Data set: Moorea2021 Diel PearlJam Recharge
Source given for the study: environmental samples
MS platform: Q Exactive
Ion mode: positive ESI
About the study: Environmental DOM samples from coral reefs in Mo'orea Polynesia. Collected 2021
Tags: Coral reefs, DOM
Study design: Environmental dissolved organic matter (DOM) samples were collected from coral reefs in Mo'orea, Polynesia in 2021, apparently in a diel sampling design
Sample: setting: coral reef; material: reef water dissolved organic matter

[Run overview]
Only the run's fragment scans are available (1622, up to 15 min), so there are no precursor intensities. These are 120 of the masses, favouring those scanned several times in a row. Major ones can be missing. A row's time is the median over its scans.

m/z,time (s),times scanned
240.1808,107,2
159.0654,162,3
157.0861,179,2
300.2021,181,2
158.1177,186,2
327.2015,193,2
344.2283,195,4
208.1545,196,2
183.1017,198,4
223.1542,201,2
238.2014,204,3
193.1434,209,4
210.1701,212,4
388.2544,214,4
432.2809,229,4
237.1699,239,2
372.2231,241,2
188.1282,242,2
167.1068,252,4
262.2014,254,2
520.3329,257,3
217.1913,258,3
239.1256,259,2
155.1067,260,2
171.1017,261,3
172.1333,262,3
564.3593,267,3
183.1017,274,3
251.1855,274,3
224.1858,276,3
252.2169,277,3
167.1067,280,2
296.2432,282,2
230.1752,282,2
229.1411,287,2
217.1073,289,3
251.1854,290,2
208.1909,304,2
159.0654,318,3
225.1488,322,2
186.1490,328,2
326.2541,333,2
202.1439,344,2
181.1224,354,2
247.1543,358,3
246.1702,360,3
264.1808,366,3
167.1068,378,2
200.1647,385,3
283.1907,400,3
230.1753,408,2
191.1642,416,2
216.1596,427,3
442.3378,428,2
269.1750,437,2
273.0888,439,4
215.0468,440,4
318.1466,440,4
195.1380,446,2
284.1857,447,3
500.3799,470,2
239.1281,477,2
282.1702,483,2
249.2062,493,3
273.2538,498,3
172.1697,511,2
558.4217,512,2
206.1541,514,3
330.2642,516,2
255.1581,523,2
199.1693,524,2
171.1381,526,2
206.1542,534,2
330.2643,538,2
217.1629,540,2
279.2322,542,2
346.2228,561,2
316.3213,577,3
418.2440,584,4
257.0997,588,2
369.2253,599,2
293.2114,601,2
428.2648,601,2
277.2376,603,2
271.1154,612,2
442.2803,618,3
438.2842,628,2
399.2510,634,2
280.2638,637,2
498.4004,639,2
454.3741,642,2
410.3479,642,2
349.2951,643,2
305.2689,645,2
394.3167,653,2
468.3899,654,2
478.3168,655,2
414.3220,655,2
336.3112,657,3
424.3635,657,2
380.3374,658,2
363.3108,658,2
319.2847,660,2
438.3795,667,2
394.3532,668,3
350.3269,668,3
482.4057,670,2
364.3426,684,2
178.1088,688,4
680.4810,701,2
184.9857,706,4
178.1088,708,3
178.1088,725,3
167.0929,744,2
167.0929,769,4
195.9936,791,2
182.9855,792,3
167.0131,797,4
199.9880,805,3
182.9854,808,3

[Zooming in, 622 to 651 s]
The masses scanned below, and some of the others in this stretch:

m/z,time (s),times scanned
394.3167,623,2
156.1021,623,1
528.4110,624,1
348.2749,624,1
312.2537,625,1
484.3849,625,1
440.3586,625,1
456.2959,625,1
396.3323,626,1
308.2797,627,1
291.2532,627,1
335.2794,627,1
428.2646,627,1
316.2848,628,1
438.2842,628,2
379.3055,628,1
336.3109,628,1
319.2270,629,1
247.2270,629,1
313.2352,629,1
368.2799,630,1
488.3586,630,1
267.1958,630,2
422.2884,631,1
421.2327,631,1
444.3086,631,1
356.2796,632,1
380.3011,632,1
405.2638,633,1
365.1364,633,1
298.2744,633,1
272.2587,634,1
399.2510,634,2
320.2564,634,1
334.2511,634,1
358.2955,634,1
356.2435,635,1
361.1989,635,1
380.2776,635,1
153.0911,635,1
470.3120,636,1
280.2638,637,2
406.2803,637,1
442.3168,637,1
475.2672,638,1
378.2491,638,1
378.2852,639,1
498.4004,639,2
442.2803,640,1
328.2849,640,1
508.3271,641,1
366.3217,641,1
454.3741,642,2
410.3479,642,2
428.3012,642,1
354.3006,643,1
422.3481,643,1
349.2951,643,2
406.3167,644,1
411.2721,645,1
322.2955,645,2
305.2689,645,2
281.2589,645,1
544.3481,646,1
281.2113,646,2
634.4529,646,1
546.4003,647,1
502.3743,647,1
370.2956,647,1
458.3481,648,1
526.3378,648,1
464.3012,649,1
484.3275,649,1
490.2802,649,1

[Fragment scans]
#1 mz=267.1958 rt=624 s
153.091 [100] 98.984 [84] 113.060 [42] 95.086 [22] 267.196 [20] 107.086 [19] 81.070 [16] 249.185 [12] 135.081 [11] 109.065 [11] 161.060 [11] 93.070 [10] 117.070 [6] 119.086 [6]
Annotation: Composition C16H27O3+; not identified further. (p = 0.98).
Peak assignments:
  81.070 C6H9+ (C10H18O3 lost)
  93.070 C7H9+ (C9H18O3 lost)
  95.086 C7H11+ (C9H16O3 lost)
  107.086 C8H11+ (C8H16O3 lost)
  109.065 C7H9O+ (C9H18O2 lost)
  113.060 C6H9O2+ (C10H18O lost)
  117.070 C9H9+
  119.086 C9H11+ (C7H16O3 lost)
  135.081 C9H11O+ (C7H16O2 lost)
  153.091 C9H13O2+ (C7H14O lost)
  249.185 C16H25O2+ (H2O lost)
  267.196 precursor

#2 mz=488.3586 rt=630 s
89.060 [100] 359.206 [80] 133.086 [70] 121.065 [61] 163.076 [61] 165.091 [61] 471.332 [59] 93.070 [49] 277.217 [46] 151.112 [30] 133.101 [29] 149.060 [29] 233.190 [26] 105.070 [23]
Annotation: Ion C26H50NO7+, likely [M+NH4]+ of C26H46O7; structure open. (p = 0.96). Class: Benzene and substituted derivatives.
Peak assignments:
  93.070 C7H9+
  105.070 C8H9+
  121.065 C8H9O+
  133.101 C10H13+
  149.060 C9H9O2+
  151.112 C10H15O+
  163.076 C10H11O2+
  165.091 C10H13O2+
  233.190 C16H25O+
  359.206 C18H31O7+ (C8H19N lost)
  471.332 C26H47O7+ (NH3 lost)
Possible structures for C26H46O7 [M+NH4]+ (probability):
  CC(C)(C)CC(C)(C)c1ccc(OCCOCCOCCOCCOCCOCCO)cc1: 0.51
  other: 0.49

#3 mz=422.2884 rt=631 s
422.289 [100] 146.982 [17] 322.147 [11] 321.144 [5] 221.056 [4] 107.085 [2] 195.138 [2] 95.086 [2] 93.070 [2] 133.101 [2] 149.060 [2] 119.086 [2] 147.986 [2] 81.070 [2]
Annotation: Best ion formula, uncertain: C22H41NNaO5+. Another ion of the same compound would help confirm this.

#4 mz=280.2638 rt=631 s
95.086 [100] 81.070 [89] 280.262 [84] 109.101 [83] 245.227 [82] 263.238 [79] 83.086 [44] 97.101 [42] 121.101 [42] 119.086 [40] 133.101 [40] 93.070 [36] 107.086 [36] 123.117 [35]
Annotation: Composition C18H34NO+; not identified further. (p = 0.99).
Peak assignments:
  81.070 C6H9+ (C12H25NO lost)
  83.086 C6H11+ (C12H23NO lost)
  93.070 C7H9+ (C11H25NO lost)
  95.086 C7H11+ (C11H23NO lost)
  97.101 C7H13+ (C11H21NO lost)
  107.086 C8H11+ (C10H23NO lost)
  109.101 C8H13+ (C10H21NO lost)
  119.086 C9H11+
  121.101 C9H13+ (C9H21NO lost)
  123.117 C9H15+ (C9H19NO lost)
  133.101 C10H13+
  245.227 C18H29+ (H2O + NH3 lost)
  263.238 C18H31O+ (NH3 lost)
  280.262 precursor

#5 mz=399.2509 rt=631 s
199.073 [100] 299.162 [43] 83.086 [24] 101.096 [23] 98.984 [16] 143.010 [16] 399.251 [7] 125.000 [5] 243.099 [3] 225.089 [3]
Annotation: Level 2: Tri(butoxyethyl)phosphate | C18H39O7P | [M+H]+ | CCCCOCCOP(=O)(OCCOCCCC)OCCOCCCC. Class: Organic phosphoric acids and derivatives.
Peak assignments:
  83.086 C6H11+
  98.984 H4O4P+
  101.096 C6H13O+ from *CCOCCCC
  125.000 C2H6O4P+
  143.010 C2H8O5P+
  199.073 C6H16O5P+
  225.089 C8H18O5P+ (C10H22O2 lost)
  243.099 C8H20O6P+ (C10H20O lost)
  299.162 C12H28O6P+ from *OP(=O)(OCCOCCCC)OCCOCCCC
  399.251 precursor

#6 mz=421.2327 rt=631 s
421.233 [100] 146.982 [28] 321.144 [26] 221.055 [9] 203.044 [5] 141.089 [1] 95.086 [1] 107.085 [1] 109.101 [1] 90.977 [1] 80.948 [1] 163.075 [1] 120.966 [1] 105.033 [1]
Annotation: Appears at about the same time as scan 5, and together they fit one molecule, C18H39O7P, as [M+H]+ there and [M+Na]+ here. That would make the ion C18H39NaO7P+.
Peak assignments:
  146.982 C2H5NaO4P+
  203.044 C6H13NaO4P+
  221.055 C6H15NaO5P+
  321.144 C12H27NaO6P+ (C6H12O lost)
  421.233 precursor
Possible structures for C18H39O7P [M+Na]+ (probability):
  Tri(butoxyethyl)phosphate, CCCCOCCOP(=O)(OCCOCCCC)OCCOCCCC: 0.17
  other: 0.83

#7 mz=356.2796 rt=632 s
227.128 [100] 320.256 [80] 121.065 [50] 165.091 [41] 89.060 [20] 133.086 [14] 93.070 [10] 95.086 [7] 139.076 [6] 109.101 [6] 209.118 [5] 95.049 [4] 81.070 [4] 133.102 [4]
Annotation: Ion C20H38NO4+, likely [M+NH4]+ of C20H34O4; structure open. (p = 0.95). Class: Benzene and substituted derivatives.
Peak assignments:
  81.070 C6H9+
  93.070 C7H9+
  95.049 C6H7O+
  95.086 C7H11+
  109.101 C8H13+
  121.065 C8H9O+
  139.076 C8H11O2+
  165.091 C10H13O2+
  227.128 C12H19O4+ (C8H19N lost)
Possible structures for C20H34O4 [M+NH4]+ (probability):
  CC(C)(C)CC(C)(C)c1ccc(OCCOCCOCCO)cc1: 0.49
  other: 0.51

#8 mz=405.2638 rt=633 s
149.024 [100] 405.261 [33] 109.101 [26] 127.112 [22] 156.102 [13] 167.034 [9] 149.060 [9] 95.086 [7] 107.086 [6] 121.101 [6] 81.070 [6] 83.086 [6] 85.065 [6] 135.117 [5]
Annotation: Ion C24H37O5+, likely [M+H]+ of C24H36O5; structure open. (p = 0.93). Class: Benzene and substituted derivatives.
Peak assignments:
  81.070 C6H9+
  83.086 C6H11+
  85.065 C5H9O+
  95.086 C7H11+
  107.086 C8H11+
  109.101 C8H13+
  121.101 C9H13+
  127.112 C8H15O+
  135.117 C10H15+
  149.024 C8H5O3+
  149.060 C9H9O2+
  167.034 C8H7O4+
  405.261 precursor
Possible structures for C24H36O5 [M+H]+ (probability):
  2-O-octanoyl 1-O-octyl benzene-1,2-dicarboxylate, CCCCCCCCOC(=O)c1ccccc1C(=O)OC(=O)CCCCCCC: 0.07
  CCCCC(CC)COC(=O)c1ccccc1C(=O)OCC(CC)CCC(C)=O (in silico): 0.05
  CCCCCCCCOC(=O)c1ccccc1C(=O)OCCCCCCCC=O (in silico): 0.03
  other: 0.85

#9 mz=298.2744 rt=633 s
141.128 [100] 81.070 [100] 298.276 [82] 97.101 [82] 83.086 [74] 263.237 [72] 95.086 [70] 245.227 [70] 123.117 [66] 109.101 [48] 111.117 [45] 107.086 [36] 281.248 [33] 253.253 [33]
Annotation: Composition C18H36NO2+; not identified further. (p = 1.00). Class: Fatty Acyls.
Peak assignments:
  81.070 C6H9+
  83.086 C6H11+
  95.086 C7H11+
  97.101 C7H13+
  107.086 C8H11+
  109.101 C8H13+ (C10H23NO2 lost)
  111.117 C8H15+ (C10H21NO2 lost)
  123.117 C9H15+ (C9H21NO2 lost)
  141.128 C9H17O+ (C9H19NO lost)
  245.227 C18H29+ (2 H2O + NH3 lost)
  253.253 C17H33O+ (CH3NO lost)
  263.237 C18H31O+ (H2O + NH3 lost)
  281.248 C18H33O2+ (NH3 lost)
  298.276 precursor

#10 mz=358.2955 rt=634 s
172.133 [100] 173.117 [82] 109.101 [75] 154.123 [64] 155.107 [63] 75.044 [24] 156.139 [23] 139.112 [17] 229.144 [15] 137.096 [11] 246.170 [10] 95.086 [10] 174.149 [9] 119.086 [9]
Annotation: Composition C20H40NO4+; not identified further. (p = 0.93).
Peak assignments:
  75.044 C3H7O2+
  95.086 C7H11+
  109.101 C8H13+
  119.086 C9H11+
  137.096 C9H13O+
  139.112 C9H15O+
  154.123 C9H16NO+
  155.107 C9H15O2+
  156.139 C9H18NO+
  172.133 C9H18NO2+ (C11H22O2 lost)
  173.117 C9H17O3+ (C11H23NO lost)
  174.149 C9H20NO2+ (C11H20O2 lost)
  229.144 C12H21O4+ (C8H19N lost)
  246.170 C12H24NO4+ (C8H16 lost)

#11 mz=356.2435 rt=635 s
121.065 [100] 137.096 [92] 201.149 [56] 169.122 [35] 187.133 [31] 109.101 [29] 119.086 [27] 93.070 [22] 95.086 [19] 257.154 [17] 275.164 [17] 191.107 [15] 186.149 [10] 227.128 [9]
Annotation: Composition C19H34NO5+; not identified further. (p = 0.99).
Peak assignments:
  93.070 C7H9+
  95.086 C7H11+
  109.101 C8H13+
  119.086 C9H11+
  121.065 C8H9O+
  137.096 C9H13O+
  169.122 C10H17O2+ (C9H17NO3 lost)
  186.149 C10H20NO2+ (C9H14O3 lost)
  187.133 C10H19O3+ (C9H15NO2 lost)
  191.107 C12H15O2+
  201.149 C11H21O3+ (C8H13NO2 lost)
  227.128 C12H19O4+ (C7H15NO lost)
  257.154 C17H21O2+
  275.164 C17H23O3+

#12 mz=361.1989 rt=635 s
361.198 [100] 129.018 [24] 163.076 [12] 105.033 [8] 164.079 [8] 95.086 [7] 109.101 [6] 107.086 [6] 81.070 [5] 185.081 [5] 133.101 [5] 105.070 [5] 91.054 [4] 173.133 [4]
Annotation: Best ion formula, uncertain: C19H30NaO5+. (p = 0.60).
Peak assignments:
  81.070 C6H9+
  91.054 C7H7+
  95.086 C7H11+
  105.033 C7H5O+
  105.070 C8H9+
  107.086 C8H11+
  109.101 C8H13+
  129.018 C5H5O4+
  133.101 C10H13+
  163.076 C10H11O2+ (C9H19NaO3 lost)
  173.133 C13H17+ (C6H13NaO5 lost)
  185.081 C9H13O4+ (C10H17NaO lost)
  361.198 precursor

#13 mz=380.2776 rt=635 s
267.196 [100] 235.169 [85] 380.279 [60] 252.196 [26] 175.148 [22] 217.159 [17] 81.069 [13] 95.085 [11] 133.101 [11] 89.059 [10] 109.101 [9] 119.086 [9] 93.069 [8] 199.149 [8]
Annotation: Composition C20H39NNaO4+; not identified further. Another ion of the same compound would help confirm this. (p = 0.91).
Peak assignments:
  81.069 C6H9+
  109.101 C8H13+
  119.086 C9H11+
  133.101 C10H13+
  175.148 C13H19+
  199.149 C15H19+
  252.196 C15H26NO2+
  267.196 C16H27O3+
  380.279 precursor

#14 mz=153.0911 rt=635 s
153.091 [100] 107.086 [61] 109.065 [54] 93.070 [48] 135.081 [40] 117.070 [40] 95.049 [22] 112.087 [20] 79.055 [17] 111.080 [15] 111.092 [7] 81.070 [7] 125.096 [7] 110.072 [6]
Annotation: Composition C9H13O2+; not identified further. (p = 1.00).
Peak assignments:
  79.055 C6H7+ (C3H6O2 lost)
  81.070 C6H9+ (C3H4O2 lost)
  93.070 C7H9+ (C2H4O2 lost)
  95.049 C6H7O+ (C3H6O lost)
  107.086 C8H11+ (CH2O2 lost)
  109.065 C7H9O+ (C2H4O lost)
  111.080 C7H11O+ (C2H2O lost)
  117.070 C9H9+ (2 H2O lost)
  125.096 C8H13O+ (CO lost)
  135.081 C9H11O+ (H2O lost)
  153.091 precursor

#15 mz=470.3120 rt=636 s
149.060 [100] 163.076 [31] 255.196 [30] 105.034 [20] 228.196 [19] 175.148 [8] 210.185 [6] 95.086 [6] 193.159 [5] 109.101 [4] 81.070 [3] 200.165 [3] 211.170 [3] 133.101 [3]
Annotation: Ion C25H44NO7+, likely [M+NH4]+ of C25H40O7; structure open. (p = 0.84).
Peak assignments:
  95.086 C7H11+
  105.034 C7H5O+
  109.101 C8H13+
  149.060 C9H9O2+
  163.076 C10H11O2+
  175.148 C13H19+
  193.159 C13H21O+
  210.185 C13H24NO+
  228.196 C13H26NO2+
  255.196 C15H27O3+

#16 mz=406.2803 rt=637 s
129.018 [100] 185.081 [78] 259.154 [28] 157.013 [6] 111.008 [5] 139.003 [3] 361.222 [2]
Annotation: Ion C20H40NO7+, likely [M+NH4]+ of C20H36O7; structure open. (p = 0.99). Class: Carboxylic acids and derivatives.
Peak assignments:
  111.008 C5H3O3+
  129.018 C5H5O4+
  157.013 C6H5O5+
  185.081 C9H13O4+
  259.154 C13H23O5+ (C7H17NO2 lost)
Possible structures for C20H36O7 [M+NH4]+ (probability):
  CCCCCCOC(=O)C(O)(CC(=O)OCCCC)CC(=O)OCCCC: 0.28
  CCCCCCOC(=O)CC(O)(CC(=O)OCCCC)C(=O)OCCCC (in silico): 0.15
  tributyl 2-ethoxypropane-1,2,3-tricarboxylate, CCCCOC(=O)CC(CC(=O)OCCCC)(OCC)C(=O)OCCCC: 0.04
  other: 0.53

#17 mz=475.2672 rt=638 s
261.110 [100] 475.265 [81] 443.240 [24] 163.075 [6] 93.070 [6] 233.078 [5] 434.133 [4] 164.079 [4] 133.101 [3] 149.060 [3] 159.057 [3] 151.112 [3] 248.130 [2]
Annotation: Appears at about the same time as scan 15, and the two masses fit one molecule, C25H40O7, as [M+NH4]+ there and [M+Na]+ here. So this ion is probably C25H40NaO7+.
Peak assignments:
  93.070 C7H9+
  163.075 C10H11O2+
  233.078 C11H14NaO4+
  261.110 C13H18NaO4+
  443.240 C24H36NaO6+ (CH4O lost)
  475.265 precursor

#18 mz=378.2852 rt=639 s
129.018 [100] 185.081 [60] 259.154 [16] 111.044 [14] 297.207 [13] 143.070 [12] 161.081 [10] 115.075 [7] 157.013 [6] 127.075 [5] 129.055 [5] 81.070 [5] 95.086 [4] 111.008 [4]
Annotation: Ion C19H40NO6+, likely [M+NH4]+ of C19H36O6; structure open. (p = 0.92).
Peak assignments:
  81.070 C6H9+
  95.086 C7H11+
  111.008 C5H3O3+
  111.044 C6H7O2+
  115.075 C6H11O2+
  127.075 C7H11O2+
  129.018 C5H5O4+
  129.055 C6H9O3+
  143.070 C7H11O3+
  161.081 C7H13O4+
  185.081 C9H13O4+
  297.207 C17H29O4+

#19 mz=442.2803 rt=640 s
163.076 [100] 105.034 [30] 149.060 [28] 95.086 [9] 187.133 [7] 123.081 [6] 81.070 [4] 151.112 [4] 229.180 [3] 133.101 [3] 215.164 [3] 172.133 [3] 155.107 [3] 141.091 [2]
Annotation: Best ion formula, uncertain: C23H40NO7+. (p = 0.84).
Peak assignments:
  81.070 C6H9+
  95.086 C7H11+
  105.034 C7H5O+
  123.081 C8H11O+
  149.060 C9H9O2+
  163.076 C10H11O2+
  187.133 C10H19O3+

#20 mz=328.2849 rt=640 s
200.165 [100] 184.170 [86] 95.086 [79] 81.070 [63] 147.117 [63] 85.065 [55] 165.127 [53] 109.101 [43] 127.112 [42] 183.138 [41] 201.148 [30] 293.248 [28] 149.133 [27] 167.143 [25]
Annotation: Composition C19H38NO3+; not identified further. (p = 1.00).
Peak assignments:
  81.070 C6H9+
  85.065 C5H9O+
  95.086 C7H11+
  109.101 C8H13+
  127.112 C8H15O+
  147.117 C11H15+
  149.133 C11H17+
  165.127 C11H17O+
  167.143 C11H19O+ (C8H19NO2 lost)
  183.138 C11H19O2+ (C8H19NO lost)
  184.170 C11H22NO+ (C8H16O2 lost)
  200.165 C11H22NO2+ (C8H16O lost)
  201.148 C11H21O3+ (C8H17N lost)
  293.248 C19H33O2+ (H2O + NH3 lost)

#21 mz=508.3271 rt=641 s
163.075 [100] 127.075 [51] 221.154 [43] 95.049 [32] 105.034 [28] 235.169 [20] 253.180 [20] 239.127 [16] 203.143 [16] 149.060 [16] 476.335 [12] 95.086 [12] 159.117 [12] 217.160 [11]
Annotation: Composition C28H46NO7+; not identified further. (p = 0.90).
Peak assignments:
  95.049 C6H7O+
  95.086 C7H11+
  105.034 C7H5O+
  127.075 C7H11O2+
  149.060 C9H9O2+
  159.117 C12H15+
  163.075 C10H11O2+
  203.143 C14H19O+
  217.160 C15H21O+
  221.154 C14H21O2+
  235.169 C15H23O2+
  239.127 C13H19O4+
  253.180 C15H25O3+

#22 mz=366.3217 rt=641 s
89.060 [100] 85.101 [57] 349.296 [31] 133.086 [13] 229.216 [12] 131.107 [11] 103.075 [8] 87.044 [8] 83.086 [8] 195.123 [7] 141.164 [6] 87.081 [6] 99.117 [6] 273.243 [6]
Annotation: Ion C19H44NO5+, likely [M+NH4]+ of C19H40O5; structure open. (p = 0.99). Class: Organooxygen compounds.
Peak assignments:
  83.086 C6H11+
  85.101 C6H13+
  87.044 C4H7O2+
  87.081 C5H11O+
  99.117 C7H15+
  103.075 C5H11O2+
  131.107 C7H15O2+
  141.164 C10H21+
  195.123 C8H19O5+ (C11H25N lost)
  273.243 C16H33O3+
  349.296 C19H41O5+ (NH3 lost)

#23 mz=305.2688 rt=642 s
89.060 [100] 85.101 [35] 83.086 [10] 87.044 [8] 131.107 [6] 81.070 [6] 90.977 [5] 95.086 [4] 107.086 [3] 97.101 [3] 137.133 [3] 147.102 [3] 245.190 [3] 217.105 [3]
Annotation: Ion C17H37O4+, likely [M+H]+ of C17H36O4; structure open. (p = 0.97). Class: Organooxygen compounds.
Peak assignments:
  81.070 C6H9+
  83.086 C6H11+
  85.101 C6H13+
  87.044 C4H7O2+
  131.107 C7H15O2+ (C10H22O2 lost)
Possible structures for C17H36O4 [M+H]+ (probability):
  CCCCCCCCCCOCCOCCOCC(C)O (in silico): 0.17
  CCCCCCCCCCOCCOCCOCCCO (in silico): 0.03
  other: 0.80

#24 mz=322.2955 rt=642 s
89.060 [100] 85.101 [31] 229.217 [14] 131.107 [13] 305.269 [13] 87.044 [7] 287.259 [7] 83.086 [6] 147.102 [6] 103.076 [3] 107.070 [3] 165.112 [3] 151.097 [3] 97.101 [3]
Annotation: Elutes with scan 23, and together they fit one molecule, C17H36O4, as [M+H]+ there and [M+NH4]+ here. That would make the ion C17H40NO4+.
Peak assignments:
  83.086 C6H11+
  85.101 C6H13+
  87.044 C4H7O2+
  131.107 C7H15O2+
  147.102 C7H15O3+
  229.217 C14H29O2+
  287.259 C17H35O3+ (H2O + NH3 lost)
  305.269 C17H37O4+ (NH3 lost)
Possible structures for C17H36O4 [M+NH4]+ (probability):
  CCCCCCCCCCOCCOCCOCC(C)O (in silico): 0.16
  other: 0.84

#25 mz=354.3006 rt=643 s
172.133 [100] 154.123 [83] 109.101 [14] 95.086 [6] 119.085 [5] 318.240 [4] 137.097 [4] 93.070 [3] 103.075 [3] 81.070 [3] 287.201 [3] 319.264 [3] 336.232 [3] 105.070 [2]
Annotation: Level 3: related to the [M+H]+ ion of GABA-C12:0, CCCCCCCCCCCC(=O)NCCCC(=O)O, with +C5H8 (+68.0626 Da). Likely C21H39NO3, observed as [M+H]+. The scaffold is a hypothesis.
Peak assignments:
  81.070 C6H9+
  95.086 C7H11+
  109.101 C8H13+
  137.097 C9H13O+
  154.123 C9H16NO+
  172.133 C9H18NO2+ (C12H22O lost)
  319.264 C21H35O2+ (H2O + NH3 lost)

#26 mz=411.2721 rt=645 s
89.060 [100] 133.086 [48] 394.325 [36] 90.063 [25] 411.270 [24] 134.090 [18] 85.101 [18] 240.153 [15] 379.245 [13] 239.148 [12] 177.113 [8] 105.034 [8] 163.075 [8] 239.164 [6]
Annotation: Ion C21H40NaO6+, likely [M+Na]+ of C21H40O6; structure open. Another ion of the same compound would help confirm this. (p = 0.80).
Peak assignments:
  85.101 C6H13+
  105.034 C7H5O+
  163.075 C10H11O2+
  239.148 C10H23O6+ (C11H17Na lost)
  239.164 C14H23O3+
  379.245 C20H36NaO5+ (CH4O lost)
  411.270 precursor

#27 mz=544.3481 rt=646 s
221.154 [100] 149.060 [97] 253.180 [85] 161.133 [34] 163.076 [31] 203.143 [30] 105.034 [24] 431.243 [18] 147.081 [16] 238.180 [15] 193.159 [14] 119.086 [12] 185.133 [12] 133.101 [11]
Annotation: Ion C28H50NO9+, likely [M+NH4]+ of C28H46O9; structure open. (p = 0.81).
Peak assignments:
  105.034 C7H5O+
  119.086 C9H11+
  133.101 C10H13+
  147.081 C10H11O+
  149.060 C9H9O2+
  161.133 C12H17+
  163.076 C10H11O2+
  185.133 C14H17+
  193.159 C13H21O+
  203.143 C14H19O+
  221.154 C14H21O2+
  238.180 C14H24NO2+
  253.180 C15H25O3+
  431.243 C25H35O6+

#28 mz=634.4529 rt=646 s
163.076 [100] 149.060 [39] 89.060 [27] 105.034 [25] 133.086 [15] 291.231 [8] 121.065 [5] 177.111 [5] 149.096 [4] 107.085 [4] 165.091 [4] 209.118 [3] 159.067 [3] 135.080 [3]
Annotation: C33H60O10, seen as [M+NH4]+; assigned to Nonoxynol-9, CCCCCCCCCc1ccc(OCCOCCOCCOCCOCCOCCOCCOCCOCCO)cc1. (p = 0.92). Class: Phenol ethers.
Peak assignments:
  89.060 C4H9O2+ from *CCOCCO
  105.034 C7H5O+
  121.065 C8H9O+
  133.086 C6H13O3+ from *CCOCCOCCO
  149.060 C9H9O2+
  163.076 C10H11O2+
  177.111 C8H17O4+ from *CCOCCOCCOCCO
Possible structures for C33H60O10 [M+NH4]+ (probability):
  Nonoxynol-9, CCCCCCCCCc1ccc(OCCOCCOCCOCCOCCOCCOCCOCCOCCO)cc1: 0.92
  other: 0.08

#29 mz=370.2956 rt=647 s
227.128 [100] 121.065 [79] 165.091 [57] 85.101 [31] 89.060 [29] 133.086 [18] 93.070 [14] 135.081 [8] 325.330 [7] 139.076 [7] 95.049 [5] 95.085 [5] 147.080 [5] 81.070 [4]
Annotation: Ion C21H40NO4+, likely [M+NH4]+ of C21H36O4; structure open. (p = 0.98). Class: Phenol ethers.
Peak assignments:
  81.070 C6H9+
  85.101 C6H13+
  93.070 C7H9+
  95.049 C6H7O+
  95.085 C7H11+
  121.065 C8H9O+
  135.081 C9H11O+
  139.076 C8H11O2+
  147.080 C10H11O+
  165.091 C10H13O2+
  227.128 C12H19O4+ (C9H21N lost)
Possible structures for C21H36O4 [M+NH4]+ (probability):
  CCCCCCC(C)(C)c1ccc(OCCOCCOCCO)cc1: 0.29
  other: 0.71

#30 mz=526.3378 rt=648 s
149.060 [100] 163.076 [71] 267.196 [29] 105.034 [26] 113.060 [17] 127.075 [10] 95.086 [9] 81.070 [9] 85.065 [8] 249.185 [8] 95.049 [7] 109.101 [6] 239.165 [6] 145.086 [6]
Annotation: Best ion formula, uncertain: C28H48NO8+. (p = 0.85).
Peak assignments:
  81.070 C6H9+
  85.065 C5H9O+
  95.049 C6H7O+
  95.086 C7H11+
  105.034 C7H5O+
  109.101 C8H13+
  113.060 C6H9O2+
  127.075 C7H11O2+
  145.086 C7H13O3+
  149.060 C9H9O2+
  163.076 C10H11O2+
  239.165 C14H23O3+
  249.185 C16H25O2+
  267.196 C16H27O3+

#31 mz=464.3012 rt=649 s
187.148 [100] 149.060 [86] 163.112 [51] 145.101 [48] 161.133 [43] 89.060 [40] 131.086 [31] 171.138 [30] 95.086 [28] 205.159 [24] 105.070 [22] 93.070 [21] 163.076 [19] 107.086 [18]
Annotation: Composition C26H42NO6+; not identified further. (p = 0.99).
Peak assignments:
  93.070 C7H9+
  95.086 C7H11+
  105.070 C8H9+
  107.086 C8H11+
  131.086 C10H11+
  145.101 C11H13+
  149.060 C9H9O2+
  161.133 C12H17+
  163.076 C10H11O2+
  163.112 C11H15O+
  171.138 C10H19O2+
  187.148 C14H19+
  205.159 C14H21O+

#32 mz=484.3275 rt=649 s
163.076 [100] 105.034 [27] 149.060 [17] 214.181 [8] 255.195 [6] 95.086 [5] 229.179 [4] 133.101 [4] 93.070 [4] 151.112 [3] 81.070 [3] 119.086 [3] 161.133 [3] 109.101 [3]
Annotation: Best ion formula, uncertain: C26H46NO7+. (p = 0.83).
Peak assignments:
  95.086 C7H11+
  105.034 C7H5O+
  149.060 C9H9O2+
  163.076 C10H11O2+
  214.181 C12H24NO2+
  229.179 C13H25O3+
  255.195 C15H27O3+

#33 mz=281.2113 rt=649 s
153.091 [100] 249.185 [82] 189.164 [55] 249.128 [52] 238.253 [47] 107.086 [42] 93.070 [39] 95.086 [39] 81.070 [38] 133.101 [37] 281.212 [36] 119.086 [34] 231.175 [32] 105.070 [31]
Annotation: Composition C17H29O3+; not identified further. (p = 1.00).
Peak assignments:
  81.070 C6H9+
  93.070 C7H9+ (C10H20O3 lost)
  95.086 C7H11+ (C10H18O3 lost)
  105.070 C8H9+ (C9H20O3 lost)
  107.086 C8H11+ (C9H18O3 lost)
  119.086 C9H11+ (C8H18O3 lost)
  133.101 C10H13+ (C7H16O3 lost)
  153.091 C9H13O2+ (C8H16O lost)
  189.164 C14H21+ (C3H8O3 lost)
  231.175 C16H23O+
  249.185 C16H25O2+ (CH4O lost)
  281.212 precursor

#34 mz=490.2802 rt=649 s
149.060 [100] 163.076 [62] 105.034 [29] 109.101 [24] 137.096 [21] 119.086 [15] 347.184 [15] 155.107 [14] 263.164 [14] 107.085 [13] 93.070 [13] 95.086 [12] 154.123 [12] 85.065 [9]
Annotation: Best ion formula, uncertain: C27H40NO7+. (p = 0.84).
Peak assignments:
  85.065 C5H9O+
  93.070 C7H9+
  95.086 C7H11+
  105.034 C7H5O+
  107.085 C8H11+
  109.101 C8H13+
  119.086 C9H11+
  137.096 C9H13O+
  149.060 C9H9O2+
  154.123 C9H16NO+
  155.107 C9H15O2+
  163.076 C10H11O2+
  263.164 C16H23O3+
Possible structures for C27H39NO7 [M+H]+ (probability):
  Isomigrastatin, COC1C=CCCC=CC(=O)OC(C(C)=CC(C)C(=O)CCCC2CC(=O)N=C(O)C2)C(C)C1O: 0.19
  other: 0.81

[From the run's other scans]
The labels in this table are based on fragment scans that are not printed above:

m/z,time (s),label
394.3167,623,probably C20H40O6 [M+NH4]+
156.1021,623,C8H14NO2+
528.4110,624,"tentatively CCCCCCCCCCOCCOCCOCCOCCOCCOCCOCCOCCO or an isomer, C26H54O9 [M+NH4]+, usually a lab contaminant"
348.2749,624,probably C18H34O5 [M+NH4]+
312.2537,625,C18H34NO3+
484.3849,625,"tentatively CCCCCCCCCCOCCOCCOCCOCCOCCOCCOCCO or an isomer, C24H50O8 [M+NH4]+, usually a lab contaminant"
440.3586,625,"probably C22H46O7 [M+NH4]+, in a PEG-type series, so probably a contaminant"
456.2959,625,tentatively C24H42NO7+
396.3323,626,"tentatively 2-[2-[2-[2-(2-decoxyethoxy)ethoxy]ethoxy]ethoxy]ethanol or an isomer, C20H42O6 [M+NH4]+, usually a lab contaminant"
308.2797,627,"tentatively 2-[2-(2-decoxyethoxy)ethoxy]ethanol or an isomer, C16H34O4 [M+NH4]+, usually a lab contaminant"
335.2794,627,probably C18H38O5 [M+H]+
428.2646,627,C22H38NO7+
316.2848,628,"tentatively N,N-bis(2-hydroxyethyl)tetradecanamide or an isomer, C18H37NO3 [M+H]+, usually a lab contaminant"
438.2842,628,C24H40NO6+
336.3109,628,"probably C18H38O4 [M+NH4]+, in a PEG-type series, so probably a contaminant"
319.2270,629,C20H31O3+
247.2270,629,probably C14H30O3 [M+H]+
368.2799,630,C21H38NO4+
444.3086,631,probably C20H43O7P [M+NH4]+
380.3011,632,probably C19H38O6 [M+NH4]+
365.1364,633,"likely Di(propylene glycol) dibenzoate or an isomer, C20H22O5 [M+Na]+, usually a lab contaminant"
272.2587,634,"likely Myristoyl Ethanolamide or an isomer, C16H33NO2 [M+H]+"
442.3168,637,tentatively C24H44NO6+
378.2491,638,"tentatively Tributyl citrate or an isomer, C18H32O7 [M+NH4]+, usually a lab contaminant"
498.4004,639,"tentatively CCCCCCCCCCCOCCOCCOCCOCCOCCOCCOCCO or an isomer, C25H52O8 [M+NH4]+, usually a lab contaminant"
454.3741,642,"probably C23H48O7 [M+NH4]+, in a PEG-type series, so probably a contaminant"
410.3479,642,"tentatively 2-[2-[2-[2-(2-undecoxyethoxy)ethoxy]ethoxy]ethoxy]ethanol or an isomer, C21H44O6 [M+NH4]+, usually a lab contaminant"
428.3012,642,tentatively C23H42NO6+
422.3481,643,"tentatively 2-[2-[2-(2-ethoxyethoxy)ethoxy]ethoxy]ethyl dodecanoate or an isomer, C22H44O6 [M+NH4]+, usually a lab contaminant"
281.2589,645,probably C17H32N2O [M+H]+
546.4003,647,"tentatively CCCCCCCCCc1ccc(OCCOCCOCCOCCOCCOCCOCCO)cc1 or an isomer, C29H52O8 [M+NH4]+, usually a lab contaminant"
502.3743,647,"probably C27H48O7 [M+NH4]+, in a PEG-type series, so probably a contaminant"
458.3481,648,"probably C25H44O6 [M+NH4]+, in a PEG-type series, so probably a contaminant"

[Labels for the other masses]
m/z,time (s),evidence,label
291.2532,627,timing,"probably [M+H]+ of the molecule that gives 308.2797 (tentatively 2-[2-(2-decoxyethoxy)ethoxy]ethanol or an isomer), usually a lab contaminant"
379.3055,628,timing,"probably [M+H]+ of the molecule that gives 396.3323 (C20H42O6), usually a lab contaminant"
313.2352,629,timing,"probably [M+Na]+ of the molecule that gives 308.2797 (tentatively 2-[2-(2-decoxyethoxy)ethoxy]ethanol or an isomer), usually a lab contaminant"
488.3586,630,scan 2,probably C26H46O7 [M+NH4]+
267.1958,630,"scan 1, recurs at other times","C16H27O3+ (perhaps background, or a peak's tail)"
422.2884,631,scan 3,tentatively C22H41NNaO5+
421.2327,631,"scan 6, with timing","probably [M+Na]+ of the molecule that gives 399.2510 (putatively Tri(butoxyethyl)phosphate), usually a lab contaminant"
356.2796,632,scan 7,probably C20H34O4 [M+NH4]+
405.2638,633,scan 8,probably C24H36O5 [M+H]+
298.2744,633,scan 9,C18H36NO2+
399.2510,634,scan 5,"putatively Tri(butoxyethyl)phosphate, C18H39O7P [M+H]+, usually a lab contaminant"
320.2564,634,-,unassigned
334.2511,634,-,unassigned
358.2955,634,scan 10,C20H40NO4+
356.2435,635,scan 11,C19H34NO5+
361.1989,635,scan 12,tentatively C19H30NaO5+
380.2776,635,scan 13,probably C20H39NNaO4+
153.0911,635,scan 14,C9H13O2+
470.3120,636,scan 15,probably C25H40O7 [M+NH4]+
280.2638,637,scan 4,C18H34NO+
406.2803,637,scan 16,probably C20H36O7 [M+NH4]+
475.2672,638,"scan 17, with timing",probably [M+Na]+ of the molecule that gives 470.3120 (C25H40O7)
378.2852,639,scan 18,probably C19H36O6 [M+NH4]+
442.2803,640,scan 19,tentatively C23H40NO7+
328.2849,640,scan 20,C19H38NO3+
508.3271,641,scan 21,C28H46NO7+
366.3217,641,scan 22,"probably C19H40O5 [M+NH4]+, in a PEG-type series, so probably a contaminant"
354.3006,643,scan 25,probably C21H39NO3 [M+H]+
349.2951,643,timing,"probably [M+H]+ of the molecule that gives 366.3217 (C19H40O5), in a PEG-type series, so probably a contaminant"
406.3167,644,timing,probably [M+NH4]+ of the molecule that gives 411.2721 (C21H40O6)
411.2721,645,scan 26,probably C21H40O6 [M+Na]+
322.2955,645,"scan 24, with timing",probably [M+NH4]+ of the molecule that gives 305.2689 (C17H36O4)
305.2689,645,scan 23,probably C17H36O4 [M+H]+
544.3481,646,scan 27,probably C28H46O9 [M+NH4]+
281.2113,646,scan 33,C17H29O3+
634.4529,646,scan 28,"Nonoxynol-9, C33H60O10 [M+NH4]+, usually a lab contaminant"
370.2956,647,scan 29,"probably C21H36O4 [M+NH4]+, in a PEG-type series, so probably a contaminant"
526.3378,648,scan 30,tentatively C28H48NO8+
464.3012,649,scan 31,C26H42NO6+
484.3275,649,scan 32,tentatively C26H46NO7+
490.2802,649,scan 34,tentatively C27H40NO7+

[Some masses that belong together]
- At 626 s, 2 masses probably come from one molecule, tentatively 2-[2-[2-[2-(2-decoxyethoxy)ethoxy]ethoxy]ethoxy]ethanol or an isomer (C20H42O6), usually a lab contaminant: 396.3323 [M+NH4]+ and 379.3055 [M+H]+.
- At 627 s, 3 masses probably come from one molecule, tentatively 2-[2-(2-decoxyethoxy)ethoxy]ethanol or an isomer (C16H34O4), usually a lab contaminant: 308.2797 [M+NH4]+, 291.2532 [M+H]+ and 313.2352 [M+Na]+.
- At 634 s, 2 masses probably come from one molecule, putatively Tri(butoxyethyl)phosphate (C18H39O7P), usually a lab contaminant: 399.2510 [M+H]+ and 421.2327 [M+Na]+.
- At 636 s, 2 masses probably come from one molecule, C25H40O7: 470.3120 [M+NH4]+ and 475.2672 [M+Na]+.
- At 641 s, 2 masses probably come from one molecule, C19H40O5, in a PEG-type series, so probably a contaminant: 366.3217 [M+NH4]+ and 349.2951 [M+H]+.
- At 645 s, 2 masses probably come from one molecule, C21H40O6: 411.2721 [M+Na]+ and 406.3167 [M+NH4]+.
- At 645 s, 2 masses probably come from one molecule, C17H36O4: 305.2689 [M+H]+ and 322.2955 [M+NH4]+.